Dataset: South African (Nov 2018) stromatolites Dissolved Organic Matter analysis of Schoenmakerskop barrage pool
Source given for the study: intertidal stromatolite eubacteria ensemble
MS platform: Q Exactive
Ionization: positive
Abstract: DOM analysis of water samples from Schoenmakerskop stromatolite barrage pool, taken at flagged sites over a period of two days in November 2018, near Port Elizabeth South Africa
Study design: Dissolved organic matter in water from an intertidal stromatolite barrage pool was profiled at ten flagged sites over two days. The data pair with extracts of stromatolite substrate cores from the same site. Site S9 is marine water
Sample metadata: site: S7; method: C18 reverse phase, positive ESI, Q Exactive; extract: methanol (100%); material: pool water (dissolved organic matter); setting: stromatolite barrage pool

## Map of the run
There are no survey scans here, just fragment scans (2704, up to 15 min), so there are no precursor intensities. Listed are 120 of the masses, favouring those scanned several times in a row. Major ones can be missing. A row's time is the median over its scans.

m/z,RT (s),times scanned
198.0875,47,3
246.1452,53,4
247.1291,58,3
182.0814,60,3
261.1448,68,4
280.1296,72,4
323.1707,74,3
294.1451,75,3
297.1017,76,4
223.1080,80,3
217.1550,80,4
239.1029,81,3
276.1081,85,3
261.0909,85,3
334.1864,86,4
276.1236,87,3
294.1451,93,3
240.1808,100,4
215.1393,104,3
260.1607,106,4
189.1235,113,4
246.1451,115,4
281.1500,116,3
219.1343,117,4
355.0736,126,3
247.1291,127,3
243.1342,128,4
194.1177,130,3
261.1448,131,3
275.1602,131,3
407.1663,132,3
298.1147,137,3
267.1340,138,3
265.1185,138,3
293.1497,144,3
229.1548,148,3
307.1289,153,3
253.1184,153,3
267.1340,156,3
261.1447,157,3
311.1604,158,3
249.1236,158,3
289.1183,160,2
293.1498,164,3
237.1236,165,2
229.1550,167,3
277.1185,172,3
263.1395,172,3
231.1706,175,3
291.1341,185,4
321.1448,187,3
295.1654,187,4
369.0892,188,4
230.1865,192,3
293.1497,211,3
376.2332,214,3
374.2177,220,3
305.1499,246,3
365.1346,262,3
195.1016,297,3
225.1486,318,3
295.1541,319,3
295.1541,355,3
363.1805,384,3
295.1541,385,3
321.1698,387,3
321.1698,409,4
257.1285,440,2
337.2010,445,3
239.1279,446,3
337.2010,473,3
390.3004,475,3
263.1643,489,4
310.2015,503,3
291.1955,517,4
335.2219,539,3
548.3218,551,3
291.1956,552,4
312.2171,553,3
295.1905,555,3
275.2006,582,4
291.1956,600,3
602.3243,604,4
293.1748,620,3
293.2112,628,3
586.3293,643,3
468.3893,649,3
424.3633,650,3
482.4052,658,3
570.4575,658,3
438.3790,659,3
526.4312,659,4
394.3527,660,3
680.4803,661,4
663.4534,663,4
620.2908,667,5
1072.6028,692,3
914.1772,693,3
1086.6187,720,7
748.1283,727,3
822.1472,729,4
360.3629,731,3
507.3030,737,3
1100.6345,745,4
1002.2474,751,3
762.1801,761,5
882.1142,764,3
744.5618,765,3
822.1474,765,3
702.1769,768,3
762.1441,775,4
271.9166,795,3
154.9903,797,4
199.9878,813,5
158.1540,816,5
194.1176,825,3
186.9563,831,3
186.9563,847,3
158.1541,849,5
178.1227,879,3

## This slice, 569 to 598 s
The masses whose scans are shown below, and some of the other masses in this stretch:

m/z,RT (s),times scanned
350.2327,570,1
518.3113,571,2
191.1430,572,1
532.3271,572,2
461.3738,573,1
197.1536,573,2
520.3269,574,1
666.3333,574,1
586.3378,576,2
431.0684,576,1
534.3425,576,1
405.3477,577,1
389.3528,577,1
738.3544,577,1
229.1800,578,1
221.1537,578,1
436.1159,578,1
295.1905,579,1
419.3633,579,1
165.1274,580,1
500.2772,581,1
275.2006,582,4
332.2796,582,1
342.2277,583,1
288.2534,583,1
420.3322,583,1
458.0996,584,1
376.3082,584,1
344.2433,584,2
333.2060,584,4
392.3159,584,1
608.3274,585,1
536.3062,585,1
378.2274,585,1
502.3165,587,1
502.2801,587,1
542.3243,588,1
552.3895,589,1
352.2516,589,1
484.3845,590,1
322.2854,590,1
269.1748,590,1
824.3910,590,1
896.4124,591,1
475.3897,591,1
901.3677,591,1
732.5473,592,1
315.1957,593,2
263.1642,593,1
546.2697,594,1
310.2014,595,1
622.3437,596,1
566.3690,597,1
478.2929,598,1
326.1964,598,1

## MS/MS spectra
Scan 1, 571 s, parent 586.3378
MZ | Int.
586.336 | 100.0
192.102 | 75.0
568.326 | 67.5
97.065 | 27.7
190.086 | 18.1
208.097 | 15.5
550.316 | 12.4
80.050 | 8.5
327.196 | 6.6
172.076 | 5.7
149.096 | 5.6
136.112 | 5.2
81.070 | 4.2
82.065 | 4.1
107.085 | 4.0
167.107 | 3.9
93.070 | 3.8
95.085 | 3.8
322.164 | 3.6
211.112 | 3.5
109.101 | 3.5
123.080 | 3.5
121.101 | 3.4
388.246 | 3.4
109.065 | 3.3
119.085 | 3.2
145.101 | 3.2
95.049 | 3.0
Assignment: Tentative composition C33H48NO8+. Estimated probability 0.88.
Fragment ions: 80.050 = C5H6N+; 81.070 = C6H9+; 82.065 = C5H8N+; 93.070 = C7H9+; 95.049 = C6H7O+; 95.085 = C7H11+; 97.065 = C6H9O+; 107.085 = C8H11+; 109.065 = C7H9O+; 109.101 = C8H13+; 119.085 = C9H11+; 123.080 = C8H11O+; 136.112 = C9H14N+; 145.101 = C11H13+; 149.096 = C10H13O+; 167.107 = C10H15O2+; 172.076 = C11H10NO+; 190.086 = C11H12NO2+; 192.102 = C11H14NO2+; 208.097 = C11H14NO3+; 211.112 = C15H15O+; 322.164 = C17H24NO5+; 327.196 = C21H27O3+; 550.316 = C33H44NO6+ (loss of 2 H2O); 568.326 = C33H46NO7+ (loss of H2O); 586.336 = C33H48NO8+ precursor

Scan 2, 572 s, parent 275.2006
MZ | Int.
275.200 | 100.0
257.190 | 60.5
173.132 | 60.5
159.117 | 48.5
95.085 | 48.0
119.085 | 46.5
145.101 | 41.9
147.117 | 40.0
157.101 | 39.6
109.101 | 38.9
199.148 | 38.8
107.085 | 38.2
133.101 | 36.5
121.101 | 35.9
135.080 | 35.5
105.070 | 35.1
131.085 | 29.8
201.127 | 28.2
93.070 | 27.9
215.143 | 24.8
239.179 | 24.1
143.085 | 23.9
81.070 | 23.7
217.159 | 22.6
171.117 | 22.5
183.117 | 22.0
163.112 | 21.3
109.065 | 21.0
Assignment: Ion formula C18H27O2+; adduct and structure open. Estimated probability 1.00.
Fragment ions: 81.070 = C6H9+; 93.070 = C7H9+; 95.085 = C7H11+; 105.070 = C8H9+; 107.085 = C8H11+; 109.065 = C7H9O+; 109.101 = C8H13+; 119.085 = C9H11+; 131.085 = C10H11+; 133.101 = C10H13+; 135.080 = C9H11O+; 143.085 = C11H11+; 145.101 = C11H13+; 147.117 = C11H15+; 157.101 = C12H13+; 159.117 = C12H15+; 163.112 = C11H15O+; 171.117 = C13H15+; 173.132 = C13H17+; 199.148 = C15H19+ (loss of C3H8O2); 201.127 = C14H17O+ (loss of C4H10O); 215.143 = C15H19O+ (loss of C3H8O); 217.159 = C15H21O+ (loss of C3H6O); 239.179 = C18H23+ (loss of 2 H2O); 257.190 = C18H25O+ (loss of H2O); 275.200 = C18H27O2+ precursor

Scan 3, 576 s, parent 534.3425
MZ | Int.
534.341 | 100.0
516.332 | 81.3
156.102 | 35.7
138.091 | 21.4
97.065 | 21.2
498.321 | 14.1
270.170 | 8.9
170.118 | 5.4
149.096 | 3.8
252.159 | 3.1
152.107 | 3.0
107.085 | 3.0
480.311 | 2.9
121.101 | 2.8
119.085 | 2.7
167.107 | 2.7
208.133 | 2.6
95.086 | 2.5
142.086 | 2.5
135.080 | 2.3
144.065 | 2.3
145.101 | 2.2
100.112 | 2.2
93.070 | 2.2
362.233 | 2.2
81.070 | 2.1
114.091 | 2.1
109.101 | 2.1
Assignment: Ion formula C30H48NO7+; adduct and structure open. Estimated probability 0.98.
Fragment ions: 97.065 = C6H9O+; 138.091 = C8H12NO+; 149.096 = C10H13O+; 156.102 = C8H14NO2+; 170.118 = C9H16NO2+; 270.170 = C14H24NO4+; 498.321 = C30H44NO5+ (loss of 2 H2O); 516.332 = C30H46NO6+ (loss of H2O); 534.341 = C30H48NO7+ precursor

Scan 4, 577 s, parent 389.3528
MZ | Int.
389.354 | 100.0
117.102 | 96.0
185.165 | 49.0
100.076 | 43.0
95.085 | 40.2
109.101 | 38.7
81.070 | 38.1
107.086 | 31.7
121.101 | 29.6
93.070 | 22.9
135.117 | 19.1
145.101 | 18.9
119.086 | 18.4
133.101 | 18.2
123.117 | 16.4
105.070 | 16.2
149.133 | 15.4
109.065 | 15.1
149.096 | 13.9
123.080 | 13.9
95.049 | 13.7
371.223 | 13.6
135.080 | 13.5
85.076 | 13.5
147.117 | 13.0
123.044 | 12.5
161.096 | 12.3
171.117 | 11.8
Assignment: Ion formula C25H45N2O+; adduct and structure open. Estimated probability 0.91. Likely class: Prenol lipids.
Fragment ions: 81.070 = C6H9+; 85.076 = C4H9N2+; 93.070 = C7H9+; 95.049 = C6H7O+; 95.085 = C7H11+; 100.076 = C5H10NO+; 105.070 = C8H9+; 107.086 = C8H11+; 109.065 = C7H9O+; 109.101 = C8H13+; 117.102 = C5H13N2O+; 119.086 = C9H11+; 123.080 = C8H11O+; 123.117 = C9H15+; 133.101 = C10H13+; 135.080 = C9H11O+; 135.117 = C10H15+; 145.101 = C11H13+; 147.117 = C11H15+; 149.096 = C10H13O+; 149.133 = C11H17+; 161.096 = C11H13O+; 171.117 = C13H15+; 185.165 = C10H21N2O+; 389.354 = C25H45N2O+ precursor

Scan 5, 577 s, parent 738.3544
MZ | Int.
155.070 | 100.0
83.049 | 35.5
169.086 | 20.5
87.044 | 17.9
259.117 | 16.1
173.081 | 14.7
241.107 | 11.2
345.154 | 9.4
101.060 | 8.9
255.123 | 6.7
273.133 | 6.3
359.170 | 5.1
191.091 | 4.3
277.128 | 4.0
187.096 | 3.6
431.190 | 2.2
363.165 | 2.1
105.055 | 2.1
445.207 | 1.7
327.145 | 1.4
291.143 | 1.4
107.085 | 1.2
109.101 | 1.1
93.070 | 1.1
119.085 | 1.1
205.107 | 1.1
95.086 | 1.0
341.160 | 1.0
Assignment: Likely formula C33H52O17 ([M+NH4]+, ion C33H56NO17+). Estimated probability 0.98. Likely class: Carboxylic acids and derivatives.
Fragment ions: 83.049 = C5H7O+; 87.044 = C4H7O2+; 101.060 = C5H9O2+; 155.070 = C8H11O3+; 169.086 = C9H13O3+; 173.081 = C8H13O4+; 191.091 = C8H15O5+; 241.107 = C12H17O5+; 255.123 = C13H19O5+; 259.117 = C12H19O6+; 273.133 = C13H21O6+; 277.128 = C12H21O7+; 345.154 = C16H25O8+; 359.170 = C17H27O8+

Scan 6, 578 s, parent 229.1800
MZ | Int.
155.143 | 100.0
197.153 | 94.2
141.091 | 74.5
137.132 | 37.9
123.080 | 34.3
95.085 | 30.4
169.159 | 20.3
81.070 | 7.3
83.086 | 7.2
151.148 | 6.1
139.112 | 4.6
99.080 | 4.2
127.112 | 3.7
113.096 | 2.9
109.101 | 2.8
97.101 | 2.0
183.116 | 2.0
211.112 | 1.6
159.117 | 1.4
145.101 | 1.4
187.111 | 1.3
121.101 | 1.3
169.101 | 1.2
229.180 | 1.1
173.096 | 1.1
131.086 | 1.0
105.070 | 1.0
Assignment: Likely formula C13H24O3 ([M+H]+, ion C13H25O3+). Estimated probability 0.99.
Fragment ions: 81.070 = C6H9+; 83.086 = C6H11+; 95.085 = C7H11+; 99.080 = C6H11O+; 123.080 = C8H11O+; 137.132 = C10H17+ (loss of C3H8O3); 139.112 = C9H15O+ (loss of C4H10O2); 141.091 = C8H13O2+ (loss of C5H12O); 151.148 = C11H19+ (loss of C2H6O3); 155.143 = C10H19O+ (loss of C3H6O2); 169.159 = C11H21O+ (loss of C2H4O2); 197.153 = C12H21O2+ (loss of CH4O); 229.180 = C13H25O3+ precursor

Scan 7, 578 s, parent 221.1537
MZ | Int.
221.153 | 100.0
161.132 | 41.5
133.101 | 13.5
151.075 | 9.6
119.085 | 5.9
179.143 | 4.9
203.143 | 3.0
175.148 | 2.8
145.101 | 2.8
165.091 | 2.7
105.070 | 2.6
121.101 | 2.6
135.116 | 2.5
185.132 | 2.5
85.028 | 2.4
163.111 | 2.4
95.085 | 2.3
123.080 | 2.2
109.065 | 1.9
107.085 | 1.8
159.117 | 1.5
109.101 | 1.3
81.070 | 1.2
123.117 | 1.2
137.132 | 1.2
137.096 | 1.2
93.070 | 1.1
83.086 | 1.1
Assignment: Ion formula C14H21O2+; adduct and structure open. Estimated probability 1.00.
Fragment ions: 85.028 = C4H5O2+; 95.085 = C7H11+; 105.070 = C8H9+; 107.085 = C8H11+; 109.065 = C7H9O+; 119.085 = C9H11+; 123.080 = C8H11O+ (loss of C6H10O); 133.101 = C10H13+ (loss of C4H8O2); 135.116 = C10H15+ (loss of C4H6O2); 145.101 = C11H13+ (loss of C3H8O2); 151.075 = C9H11O2+ (loss of C5H10); 161.132 = C12H17+ (loss of C2H4O2); 163.111 = C11H15O+ (loss of C3H6O); 165.091 = C10H13O2+ (loss of C4H8); 175.148 = C13H19+ (loss of CH2O2); 179.143 = C12H19O+ (loss of C2H2O); 185.132 = C14H17+ (loss of 2 H2O); 203.143 = C14H19O+ (loss of H2O); 221.153 = C14H21O2+ precursor

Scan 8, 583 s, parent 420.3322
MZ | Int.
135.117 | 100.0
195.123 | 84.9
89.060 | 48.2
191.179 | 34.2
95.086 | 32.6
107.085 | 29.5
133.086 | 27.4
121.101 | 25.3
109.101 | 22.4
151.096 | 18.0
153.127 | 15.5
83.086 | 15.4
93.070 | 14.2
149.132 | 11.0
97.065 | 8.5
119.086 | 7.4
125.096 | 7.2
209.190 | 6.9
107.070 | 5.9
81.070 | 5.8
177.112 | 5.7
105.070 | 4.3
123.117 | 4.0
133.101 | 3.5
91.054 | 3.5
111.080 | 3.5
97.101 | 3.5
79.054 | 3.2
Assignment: Likely formula C22H42O6 ([M+NH4]+, ion C22H46NO6+). Estimated probability 0.91.
Fragment ions: 81.070 = C6H9+; 83.086 = C6H11+; 93.070 = C7H9+; 95.086 = C7H11+; 97.065 = C6H9O+; 105.070 = C8H9+; 107.070 = C4H11O3+; 107.085 = C8H11+; 109.101 = C8H13+; 119.086 = C9H11+; 123.117 = C9H15+; 125.096 = C8H13O+; 135.117 = C10H15+; 149.132 = C11H17+; 151.096 = C6H15O4+; 153.127 = C10H17O+; 191.179 = C14H23+; 195.123 = C8H19O5+; 209.190 = C14H25O+

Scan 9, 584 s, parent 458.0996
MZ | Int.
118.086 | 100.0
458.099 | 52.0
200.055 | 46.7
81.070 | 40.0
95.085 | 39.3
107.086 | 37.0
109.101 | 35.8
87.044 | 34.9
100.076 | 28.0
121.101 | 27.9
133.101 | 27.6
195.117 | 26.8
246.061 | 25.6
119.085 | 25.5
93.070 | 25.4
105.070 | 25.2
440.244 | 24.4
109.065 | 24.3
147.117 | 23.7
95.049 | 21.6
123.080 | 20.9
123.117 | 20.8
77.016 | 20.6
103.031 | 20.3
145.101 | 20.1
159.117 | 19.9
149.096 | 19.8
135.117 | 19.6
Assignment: By mass alone: 159.117 C12H15+, 149.096 C10H13O+, 147.117 C11H15+, 145.101 C11H13+, 135.117 C10H15+, 133.101 C10H13+, 123.117 C9H15+, 123.080 C8H11O+, 119.085 C9H11+, 118.086 C5H12NO2+, 109.101 C8H13+, 109.065 C7H9O+, 107.086 C8H11+, 105.070 C8H9+, 100.076 C5H10NO+, 95.085 C7H11+, 95.049 C6H7O+, 93.070 C7H9+, 87.044 C4H7O2+, 81.070 C6H9+. No formula scored well. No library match.

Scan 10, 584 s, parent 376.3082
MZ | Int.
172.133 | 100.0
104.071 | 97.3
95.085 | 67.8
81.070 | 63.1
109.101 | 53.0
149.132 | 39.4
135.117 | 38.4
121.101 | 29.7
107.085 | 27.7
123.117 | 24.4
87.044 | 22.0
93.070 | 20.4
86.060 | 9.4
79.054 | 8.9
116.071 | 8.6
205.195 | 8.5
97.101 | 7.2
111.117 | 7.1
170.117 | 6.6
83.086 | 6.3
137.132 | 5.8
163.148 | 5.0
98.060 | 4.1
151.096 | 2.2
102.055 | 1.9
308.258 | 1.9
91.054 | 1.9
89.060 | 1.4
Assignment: By mass alone: 172.133 C9H18NO2+, 170.117 C9H16NO2+, 163.148 C12H19+, 149.132 C11H17+, 137.132 C10H17+, 135.117 C10H15+, 123.117 C9H15+, 116.071 C5H10NO2+, 111.117 C8H15+, 109.101 C8H13+, 107.085 C8H11+, 104.071 C4H10NO2+, 97.101 C7H13+, 95.085 C7H11+, 93.070 C7H9+, 87.044 C4H7O2+, 86.060 C4H8NO+, 83.086 C6H11+, 81.070 C6H9+, 79.054 C6H7+. No formula scored well. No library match.

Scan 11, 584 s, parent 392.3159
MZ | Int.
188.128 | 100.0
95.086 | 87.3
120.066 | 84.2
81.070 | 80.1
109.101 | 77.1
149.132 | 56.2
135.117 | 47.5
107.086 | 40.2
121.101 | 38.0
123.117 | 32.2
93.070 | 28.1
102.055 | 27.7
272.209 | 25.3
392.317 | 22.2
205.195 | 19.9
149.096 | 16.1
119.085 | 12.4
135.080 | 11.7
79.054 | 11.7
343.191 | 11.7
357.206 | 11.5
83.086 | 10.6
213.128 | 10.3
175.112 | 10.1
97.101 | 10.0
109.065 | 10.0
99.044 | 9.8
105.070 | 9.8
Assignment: Likely formula C24H41NO3 ([M+H]+, ion C24H42NO3+). Estimated probability 0.78.
Fragment ions: 79.054 = C6H7+; 81.070 = C6H9+; 83.086 = C6H11+; 93.070 = C7H9+; 95.086 = C7H11+; 97.101 = C7H13+; 99.044 = C5H7O2+; 102.055 = C4H8NO2+; 105.070 = C8H9+; 107.086 = C8H11+; 109.065 = C7H9O+; 109.101 = C8H13+; 119.085 = C9H11+; 120.066 = C4H10NO3+; 123.117 = C9H15+; 135.080 = C9H11O+; 135.117 = C10H15+; 149.096 = C10H13O+; 149.132 = C11H17+; 175.112 = C12H15O+; 188.128 = C9H18NO3+; 205.195 = C15H25+; 213.128 = C15H17O+; 392.317 = C24H42NO3+ precursor

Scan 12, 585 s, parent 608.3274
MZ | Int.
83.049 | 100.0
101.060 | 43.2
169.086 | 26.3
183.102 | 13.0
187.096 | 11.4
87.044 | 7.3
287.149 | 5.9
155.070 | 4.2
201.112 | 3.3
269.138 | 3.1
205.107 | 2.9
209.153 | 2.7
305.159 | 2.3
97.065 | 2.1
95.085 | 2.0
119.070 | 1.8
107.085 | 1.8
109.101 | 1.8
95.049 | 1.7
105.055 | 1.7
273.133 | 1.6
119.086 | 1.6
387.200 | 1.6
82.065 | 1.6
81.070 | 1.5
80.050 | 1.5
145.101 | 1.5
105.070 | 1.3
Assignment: Likely formula C28H46O13 ([M+NH4]+, ion C28H50NO13+). Estimated probability 0.98. Likely class: Carboxylic acids and derivatives.
Fragment ions: 83.049 = C5H7O+; 87.044 = C4H7O2+; 101.060 = C5H9O2+; 155.070 = C8H11O3+; 169.086 = C9H13O3+; 183.102 = C10H15O3+; 187.096 = C9H15O4+; 287.149 = C14H23O6+

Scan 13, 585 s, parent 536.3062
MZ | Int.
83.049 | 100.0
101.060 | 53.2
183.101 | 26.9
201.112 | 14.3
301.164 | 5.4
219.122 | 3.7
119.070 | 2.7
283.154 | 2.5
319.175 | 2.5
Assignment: Likely formula C25H42O11 ([M+NH4]+, ion C25H46NO11+). Estimated probability 0.94.
Fragment ions: 83.049 = C5H7O+; 101.060 = C5H9O2+; 183.101 = C10H15O3+; 201.112 = C10H17O4+; 301.164 = C15H25O6+

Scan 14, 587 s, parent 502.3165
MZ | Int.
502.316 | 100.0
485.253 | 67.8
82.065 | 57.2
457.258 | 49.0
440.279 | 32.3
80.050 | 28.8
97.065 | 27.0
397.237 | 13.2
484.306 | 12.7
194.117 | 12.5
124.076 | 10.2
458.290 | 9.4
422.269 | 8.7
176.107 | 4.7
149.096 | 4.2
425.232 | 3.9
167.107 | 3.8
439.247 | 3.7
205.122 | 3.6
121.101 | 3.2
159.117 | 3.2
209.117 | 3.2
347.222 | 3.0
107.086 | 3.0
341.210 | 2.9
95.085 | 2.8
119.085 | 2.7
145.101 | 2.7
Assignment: Ion formula C29H44NO6+; adduct and structure open. This scan alone may not settle the call. Estimated probability 0.96.
Fragment ions: 80.050 = C5H6N+; 82.065 = C5H8N+; 95.085 = C7H11+; 97.065 = C6H9O+; 107.086 = C8H11+; 124.076 = C7H10NO+; 149.096 = C10H13O+; 159.117 = C12H15+; 167.107 = C10H15O2+; 176.107 = C11H14NO+; 194.117 = C11H16NO2+; 205.122 = C13H17O2+; 209.117 = C12H17O3+; 341.210 = C22H29O3+; 347.222 = C21H31O4+; 397.237 = C25H33O4+; 422.269 = C27H36NO3+; 425.232 = C26H33O5+; 439.247 = C27H35O5+; 440.279 = C27H38NO4+ (loss of C2H6O2); 457.258 = C27H37O6+ (loss of C2H7N); 458.290 = C27H40NO5+ (loss of C2H4O); 484.306 = C29H42NO5+ (loss of H2O); 502.316 = C29H44NO6+ precursor

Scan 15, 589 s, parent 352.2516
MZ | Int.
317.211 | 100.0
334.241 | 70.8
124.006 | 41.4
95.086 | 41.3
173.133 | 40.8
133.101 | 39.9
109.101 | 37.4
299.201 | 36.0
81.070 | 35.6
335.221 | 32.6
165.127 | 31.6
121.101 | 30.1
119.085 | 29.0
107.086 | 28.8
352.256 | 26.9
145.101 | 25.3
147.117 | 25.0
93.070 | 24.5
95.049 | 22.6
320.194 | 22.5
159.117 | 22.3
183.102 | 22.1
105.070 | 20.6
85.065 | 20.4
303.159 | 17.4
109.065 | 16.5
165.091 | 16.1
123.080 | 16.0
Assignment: Likely formula C17H37NO4S ([M+H]+, ion C17H38NO4S+). Estimated probability 0.90.
Fragment ions: 81.070 = C6H9+; 85.065 = C5H9O+; 93.070 = C7H9+; 95.049 = C6H7O+; 95.086 = C7H11+; 105.070 = C8H9+; 107.086 = C8H11+; 109.065 = C7H9O+; 109.101 = C8H13+; 119.085 = C9H11+; 123.080 = C8H11O+; 124.006 = C2H6NO3S+; 133.101 = C10H13+; 145.101 = C11H13+; 147.117 = C11H15+; 159.117 = C12H15+; 165.091 = C10H13O2+; 165.127 = C11H17O+; 173.133 = C13H17+; 183.102 = C10H15O3+; 334.241 = C17H36NO3S+ (loss of H2O)

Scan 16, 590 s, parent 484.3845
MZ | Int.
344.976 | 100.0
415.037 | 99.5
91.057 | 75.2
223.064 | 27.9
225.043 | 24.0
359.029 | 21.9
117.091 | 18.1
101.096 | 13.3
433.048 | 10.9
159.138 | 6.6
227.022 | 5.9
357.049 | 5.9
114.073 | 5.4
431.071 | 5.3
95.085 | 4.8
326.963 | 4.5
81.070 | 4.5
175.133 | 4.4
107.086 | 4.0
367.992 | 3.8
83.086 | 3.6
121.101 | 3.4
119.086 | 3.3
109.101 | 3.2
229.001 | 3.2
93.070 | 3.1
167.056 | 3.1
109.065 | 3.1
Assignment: Ion formula C24H54NO8+; adduct and structure open. This scan alone may not settle the call. Much of the strong signal is not assigned to this ion.

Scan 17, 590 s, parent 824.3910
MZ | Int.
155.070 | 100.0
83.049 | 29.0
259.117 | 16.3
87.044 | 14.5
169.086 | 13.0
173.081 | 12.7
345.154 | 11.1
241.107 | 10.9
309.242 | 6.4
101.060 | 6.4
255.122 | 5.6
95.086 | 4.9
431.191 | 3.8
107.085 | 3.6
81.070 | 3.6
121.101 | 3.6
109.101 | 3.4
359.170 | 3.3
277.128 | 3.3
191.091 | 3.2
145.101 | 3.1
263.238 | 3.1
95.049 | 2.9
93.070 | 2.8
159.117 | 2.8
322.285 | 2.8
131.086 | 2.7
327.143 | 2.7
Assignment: Likely formula C37H58O19 ([M+NH4]+, ion C37H62NO19+). Estimated probability 0.80.
Chance of each structure for C37H58O19 [M+NH4]+: 0.11 COC(=O)CC(C)OC(=O)CC(C)OC(=O)CC(C)OC(=O)CC(C)OC(=O)CC(C)OC(=O)CC(C)OC(=O)CC(C)OC(=O)CC(C)OC(=O)CC(C)O (in silico); 0.89 none of these
Fragment ions: 83.049 = C5H7O+; 87.044 = C4H7O2+; 95.086 = C7H11+; 101.060 = C5H9O2+; 155.070 = C8H11O3+; 169.086 = C9H13O3+; 173.081 = C8H13O4+; 241.107 = C12H17O5+; 255.122 = C13H19O5+; 259.117 = C12H19O6+; 309.242 = C19H33O3+; 345.154 = C16H25O8+

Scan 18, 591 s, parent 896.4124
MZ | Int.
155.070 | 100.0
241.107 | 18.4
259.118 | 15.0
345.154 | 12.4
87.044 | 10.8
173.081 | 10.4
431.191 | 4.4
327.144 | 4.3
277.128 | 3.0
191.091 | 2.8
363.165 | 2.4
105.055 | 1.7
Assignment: Likely CC(O)CC(=O)OC(C)CC(=O)OC(C)CC(=O)OC(C)CC(=O)OC(C)CC(=O)OC(C)CC(=O)OC(C)CC(=O)OC(C)CC(=O)OC(C)CC(=O)OC(C)CC(=O)O (C40H62O21, [M+NH4]+). Estimated probability 0.71. Likely class: Carboxylic acids and derivatives.
Chance of each structure for C40H62O21 [M+NH4]+: 0.71 CC(O)CC(=O)OC(C)CC(=O)OC(C)CC(=O)OC(C)CC(=O)OC(C)CC(=O)OC(C)CC(=O)OC(C)CC(=O)OC(C)CC(=O)OC(C)CC(=O)OC(C)CC(=O)O; 0.29 none of these
Fragment ions: 87.044 = C4H7O2+; 155.070 = C8H11O3+; 173.081 = C8H13O4+; 241.107 = C12H17O5+; 259.118 = C12H19O6+; 327.144 = C16H23O7+; 345.154 = C16H25O8+; 431.191 = C20H31O10+

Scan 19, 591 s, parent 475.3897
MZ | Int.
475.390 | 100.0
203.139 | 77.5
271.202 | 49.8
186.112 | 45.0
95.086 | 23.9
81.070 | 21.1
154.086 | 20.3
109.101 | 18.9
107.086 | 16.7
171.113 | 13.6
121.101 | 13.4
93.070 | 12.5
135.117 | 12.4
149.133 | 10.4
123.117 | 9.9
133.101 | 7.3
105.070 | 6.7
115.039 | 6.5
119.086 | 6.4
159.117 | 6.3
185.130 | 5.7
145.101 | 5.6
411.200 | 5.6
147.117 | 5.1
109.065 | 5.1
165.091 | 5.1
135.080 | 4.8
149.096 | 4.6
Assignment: Tentative composition C29H51N2O3+. Estimated probability 0.56.
Fragment ions: 81.070 = C6H9+; 93.070 = C7H9+; 95.086 = C7H11+; 105.070 = C8H9+; 107.086 = C8H11+; 109.065 = C7H9O+; 109.101 = C8H13+; 115.039 = C5H7O3+; 119.086 = C9H11+; 123.117 = C9H15+; 133.101 = C10H13+; 135.080 = C9H11O+; 135.117 = C10H15+; 145.101 = C11H13+; 147.117 = C11H15+; 149.096 = C10H13O+; 149.133 = C11H17+; 154.086 = C8H12NO2+; 159.117 = C12H15+; 165.091 = C10H13O2+; 171.113 = C8H15N2O2+; 186.112 = C9H16NO3+; 203.139 = C9H19N2O3+; 271.202 = C14H27N2O3+; 475.390 = C29H51N2O3+ precursor

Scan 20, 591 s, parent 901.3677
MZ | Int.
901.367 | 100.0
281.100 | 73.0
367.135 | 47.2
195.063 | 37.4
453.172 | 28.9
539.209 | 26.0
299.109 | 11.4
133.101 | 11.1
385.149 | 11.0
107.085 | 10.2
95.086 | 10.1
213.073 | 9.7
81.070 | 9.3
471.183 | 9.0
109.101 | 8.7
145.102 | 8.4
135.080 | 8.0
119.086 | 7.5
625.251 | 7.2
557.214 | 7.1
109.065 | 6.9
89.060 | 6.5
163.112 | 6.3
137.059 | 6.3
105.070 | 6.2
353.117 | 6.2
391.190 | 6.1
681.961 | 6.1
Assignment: Appears at about the same time as scan 18, and the two masses fit one molecule, C40H62O21, as [M+NH4]+ there and [M+Na]+ here. Likely CC(O)CC(=O)OC(C)CC(=O)OC(C)CC(=O)OC(C)CC(=O)OC(C)CC(=O)OC(C)CC(=O)OC(C)CC(=O)OC(C)CC(=O)OC(C)CC(=O)OC(C)CC(=O)O (C40H62O21, [M+Na]+). Estimated probability 0.73. Likely class: Carboxylic acids and derivatives.
Chance of each structure for C40H62O21 [M+Na]+: 0.73 CC(O)CC(=O)OC(C)CC(=O)OC(C)CC(=O)OC(C)CC(=O)OC(C)CC(=O)OC(C)CC(=O)OC(C)CC(=O)OC(C)CC(=O)OC(C)CC(=O)OC(C)CC(=O)O; 0.27 none of these
Fragment ions: 81.070 = C6H9+; 89.060 = C4H9O2+; 95.086 = C7H11+; 105.070 = C8H9+; 107.085 = C8H11+; 109.065 = C7H9O+; 109.101 = C8H13+; 119.086 = C9H11+; 133.101 = C10H13+; 135.080 = C9H11O+; 137.059 = C8H9O2+; 145.102 = C11H13+; 163.112 = C11H15O+; 195.063 = C8H12NaO4+; 213.073 = C8H14NaO5+; 281.100 = C12H18NaO6+; 299.109 = C12H20NaO7+; 353.117 = C24H17O3+; 367.135 = C16H24NaO8+; 385.149 = C18H25O9+; 391.190 = C25H27O4+; 453.172 = C20H30NaO10+; 471.183 = C20H32NaO11+; 539.209 = C24H36NaO12+; 625.251 = C30H41O14+; 901.367 = C40H62NaO21+ precursor

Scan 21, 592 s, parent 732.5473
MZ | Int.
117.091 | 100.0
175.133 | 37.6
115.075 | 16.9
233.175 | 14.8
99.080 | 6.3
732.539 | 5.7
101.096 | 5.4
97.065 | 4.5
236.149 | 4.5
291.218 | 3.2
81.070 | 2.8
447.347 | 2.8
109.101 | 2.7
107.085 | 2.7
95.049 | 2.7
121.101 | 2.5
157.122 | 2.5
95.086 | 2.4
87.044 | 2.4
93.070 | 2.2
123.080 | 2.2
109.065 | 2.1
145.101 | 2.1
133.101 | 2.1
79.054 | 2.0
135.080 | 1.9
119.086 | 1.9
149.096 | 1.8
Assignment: Tentatively PPG (12), CC(O)COC(C)COC(C)COC(C)COC(C)COC(C)COC(C)COC(C)COC(C)COC(C)COC(C)COC(C)CO (C36H74O13, [M+NH4]+). Estimated probability 0.67. Likely class: Organooxygen compounds.
Chance of each structure for C36H74O13 [M+NH4]+: 0.67 PPG (12), CC(O)COC(C)COC(C)COC(C)COC(C)COC(C)COC(C)COC(C)COC(C)COC(C)COC(C)COC(C)CO; 0.05 OCCCOCCCOCCCOCCCOCCCOCCCOCCCOCCCOCCCOCCCOCCCOCCCO; 0.28 none of these
Fragment ions: 97.065 = C6H9O+; 99.080 = C6H11O+; 101.096 = C6H13O+; 115.075 = C6H11O2+; 117.091 = C6H13O2+; 175.133 = C9H19O3+; 233.175 = C12H25O4+; 236.149 = C10H22NO5+; 732.539 = C36H78NO13+ precursor

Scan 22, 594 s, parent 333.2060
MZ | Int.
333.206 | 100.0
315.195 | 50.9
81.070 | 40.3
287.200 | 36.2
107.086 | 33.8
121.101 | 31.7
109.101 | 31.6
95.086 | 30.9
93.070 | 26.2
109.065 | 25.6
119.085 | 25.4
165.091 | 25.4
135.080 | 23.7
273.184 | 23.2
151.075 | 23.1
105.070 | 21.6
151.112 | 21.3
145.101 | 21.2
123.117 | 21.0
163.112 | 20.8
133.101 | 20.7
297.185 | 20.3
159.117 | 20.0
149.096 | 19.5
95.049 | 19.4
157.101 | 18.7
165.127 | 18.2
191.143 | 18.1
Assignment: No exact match. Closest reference: 7-ethenyl-1,4a,7-trimethyl-6-oxo-2,3,4,8,8a,9,10,10a-octahydrophenanthrene-1-carboxylic acid, C=CC1(C)CC2CCC3C(C)(C(=O)O)CCCC3(C)C2=CC1=O ([M+H]+ 317.2111), shifted by +15.9949 (+O). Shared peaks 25, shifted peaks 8. So [M+H]+ of C20H28O4. The scaffold is a hypothesis.
Fragment ions: 81.070 = C6H9+; 93.070 = C7H9+; 95.049 = C6H7O+; 95.086 = C7H11+; 105.070 = C8H9+; 107.086 = C8H11+; 109.065 = C7H9O+; 109.101 = C8H13+; 119.085 = C9H11+; 123.117 = C9H15+; 133.101 = C10H13+; 135.080 = C9H11O+; 145.101 = C11H13+; 149.096 = C10H13O+; 151.075 = C9H11O2+; 151.112 = C10H15O+; 157.101 = C12H13+; 159.117 = C12H15+; 163.112 = C11H15O+; 165.091 = C10H13O2+; 165.127 = C11H17O+; 287.200 = C19H27O2+ (loss of CH2O2); 333.206 = C20H29O4+ precursor

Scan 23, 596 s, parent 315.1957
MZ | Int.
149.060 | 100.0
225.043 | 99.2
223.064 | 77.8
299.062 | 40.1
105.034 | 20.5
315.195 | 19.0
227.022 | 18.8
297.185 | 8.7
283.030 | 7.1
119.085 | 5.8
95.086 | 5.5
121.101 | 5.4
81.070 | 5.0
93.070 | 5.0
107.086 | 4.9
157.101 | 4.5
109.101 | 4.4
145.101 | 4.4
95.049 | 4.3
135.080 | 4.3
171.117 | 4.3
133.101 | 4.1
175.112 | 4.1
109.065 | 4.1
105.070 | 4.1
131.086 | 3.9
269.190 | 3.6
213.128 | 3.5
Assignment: Ion formula C20H27O3+; adduct and structure open. Much of the strong signal is not assigned to this ion.

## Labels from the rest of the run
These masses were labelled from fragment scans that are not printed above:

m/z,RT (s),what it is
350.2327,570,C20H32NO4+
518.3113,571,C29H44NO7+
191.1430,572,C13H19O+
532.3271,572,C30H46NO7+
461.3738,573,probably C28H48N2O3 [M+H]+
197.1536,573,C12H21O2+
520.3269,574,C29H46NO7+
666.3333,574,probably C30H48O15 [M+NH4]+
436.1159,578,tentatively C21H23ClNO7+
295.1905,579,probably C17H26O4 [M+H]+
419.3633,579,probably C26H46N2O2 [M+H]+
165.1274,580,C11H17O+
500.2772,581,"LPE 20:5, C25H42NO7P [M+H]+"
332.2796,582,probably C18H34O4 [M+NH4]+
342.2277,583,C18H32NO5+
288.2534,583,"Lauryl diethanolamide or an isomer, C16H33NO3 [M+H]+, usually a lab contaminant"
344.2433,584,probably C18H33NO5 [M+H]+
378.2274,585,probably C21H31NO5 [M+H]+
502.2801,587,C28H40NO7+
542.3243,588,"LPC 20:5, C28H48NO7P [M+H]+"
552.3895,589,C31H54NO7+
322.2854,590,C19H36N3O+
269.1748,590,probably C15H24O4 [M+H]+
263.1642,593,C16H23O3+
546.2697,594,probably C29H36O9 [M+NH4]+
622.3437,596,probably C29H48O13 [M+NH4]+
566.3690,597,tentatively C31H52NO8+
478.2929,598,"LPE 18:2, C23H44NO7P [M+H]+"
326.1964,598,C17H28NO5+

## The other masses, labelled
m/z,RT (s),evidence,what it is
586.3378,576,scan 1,tentatively C33H48NO8+
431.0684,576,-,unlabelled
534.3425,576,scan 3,C30H48NO7+
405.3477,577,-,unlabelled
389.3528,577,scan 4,C25H45N2O+
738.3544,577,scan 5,probably C33H52O17 [M+NH4]+
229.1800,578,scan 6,probably C13H24O3 [M+H]+
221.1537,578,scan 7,C14H21O2+
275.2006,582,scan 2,C18H27O2+
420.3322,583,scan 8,probably C22H42O6 [M+NH4]+
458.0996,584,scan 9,unlabelled
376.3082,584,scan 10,unlabelled
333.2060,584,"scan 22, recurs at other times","probably C20H28O4 [M+H]+ (perhaps background, or a peak's tail)"
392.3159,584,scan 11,probably C24H41NO3 [M+H]+
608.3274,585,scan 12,probably C28H46O13 [M+NH4]+
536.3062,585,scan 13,probably C25H42O11 [M+NH4]+
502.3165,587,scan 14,probably C29H44NO6+
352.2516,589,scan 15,probably C17H37NO4S [M+H]+
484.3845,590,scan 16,probably C24H54NO8+ (the spectrum may be mixed)
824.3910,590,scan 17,probably C37H58O19 [M+NH4]+
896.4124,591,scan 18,"likely CC(O)CC(=O)OC(C)CC(=O)OC(C)CC(=O)OC(C)CC(=O)OC(C)CC(=O)OC(C)CC(=O)OC(C)CC(=O)OC(C)CC(=O)OC(C)CC(=O)OC(C)CC(=O)O, C40H62O21 [M+NH4]+"
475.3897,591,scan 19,tentatively C29H51N2O3+
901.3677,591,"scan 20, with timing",probably [M+Na]+ of the molecule that gives 896.4124 (C40H62O21)
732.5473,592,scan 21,"tentatively PPG (12), C36H74O13 [M+NH4]+, usually a lab contaminant"
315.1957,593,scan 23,probably C20H27O3+ (the spectrum may be mixed)
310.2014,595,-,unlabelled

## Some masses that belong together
- At 591 s, 2 masses probably come from one molecule, likely CC(O)CC(=O)OC(C)CC(=O)OC(C)CC(=O)OC(C)CC(=O)OC(C)CC(=O)OC(C)CC(=O)OC(C)CC(=O)OC(C)CC(=O)OC(C)CC(=O)OC(C)CC(=O)O (C40H62O21): 896.4124 [M+NH4]+ and 901.3677 [M+Na]+.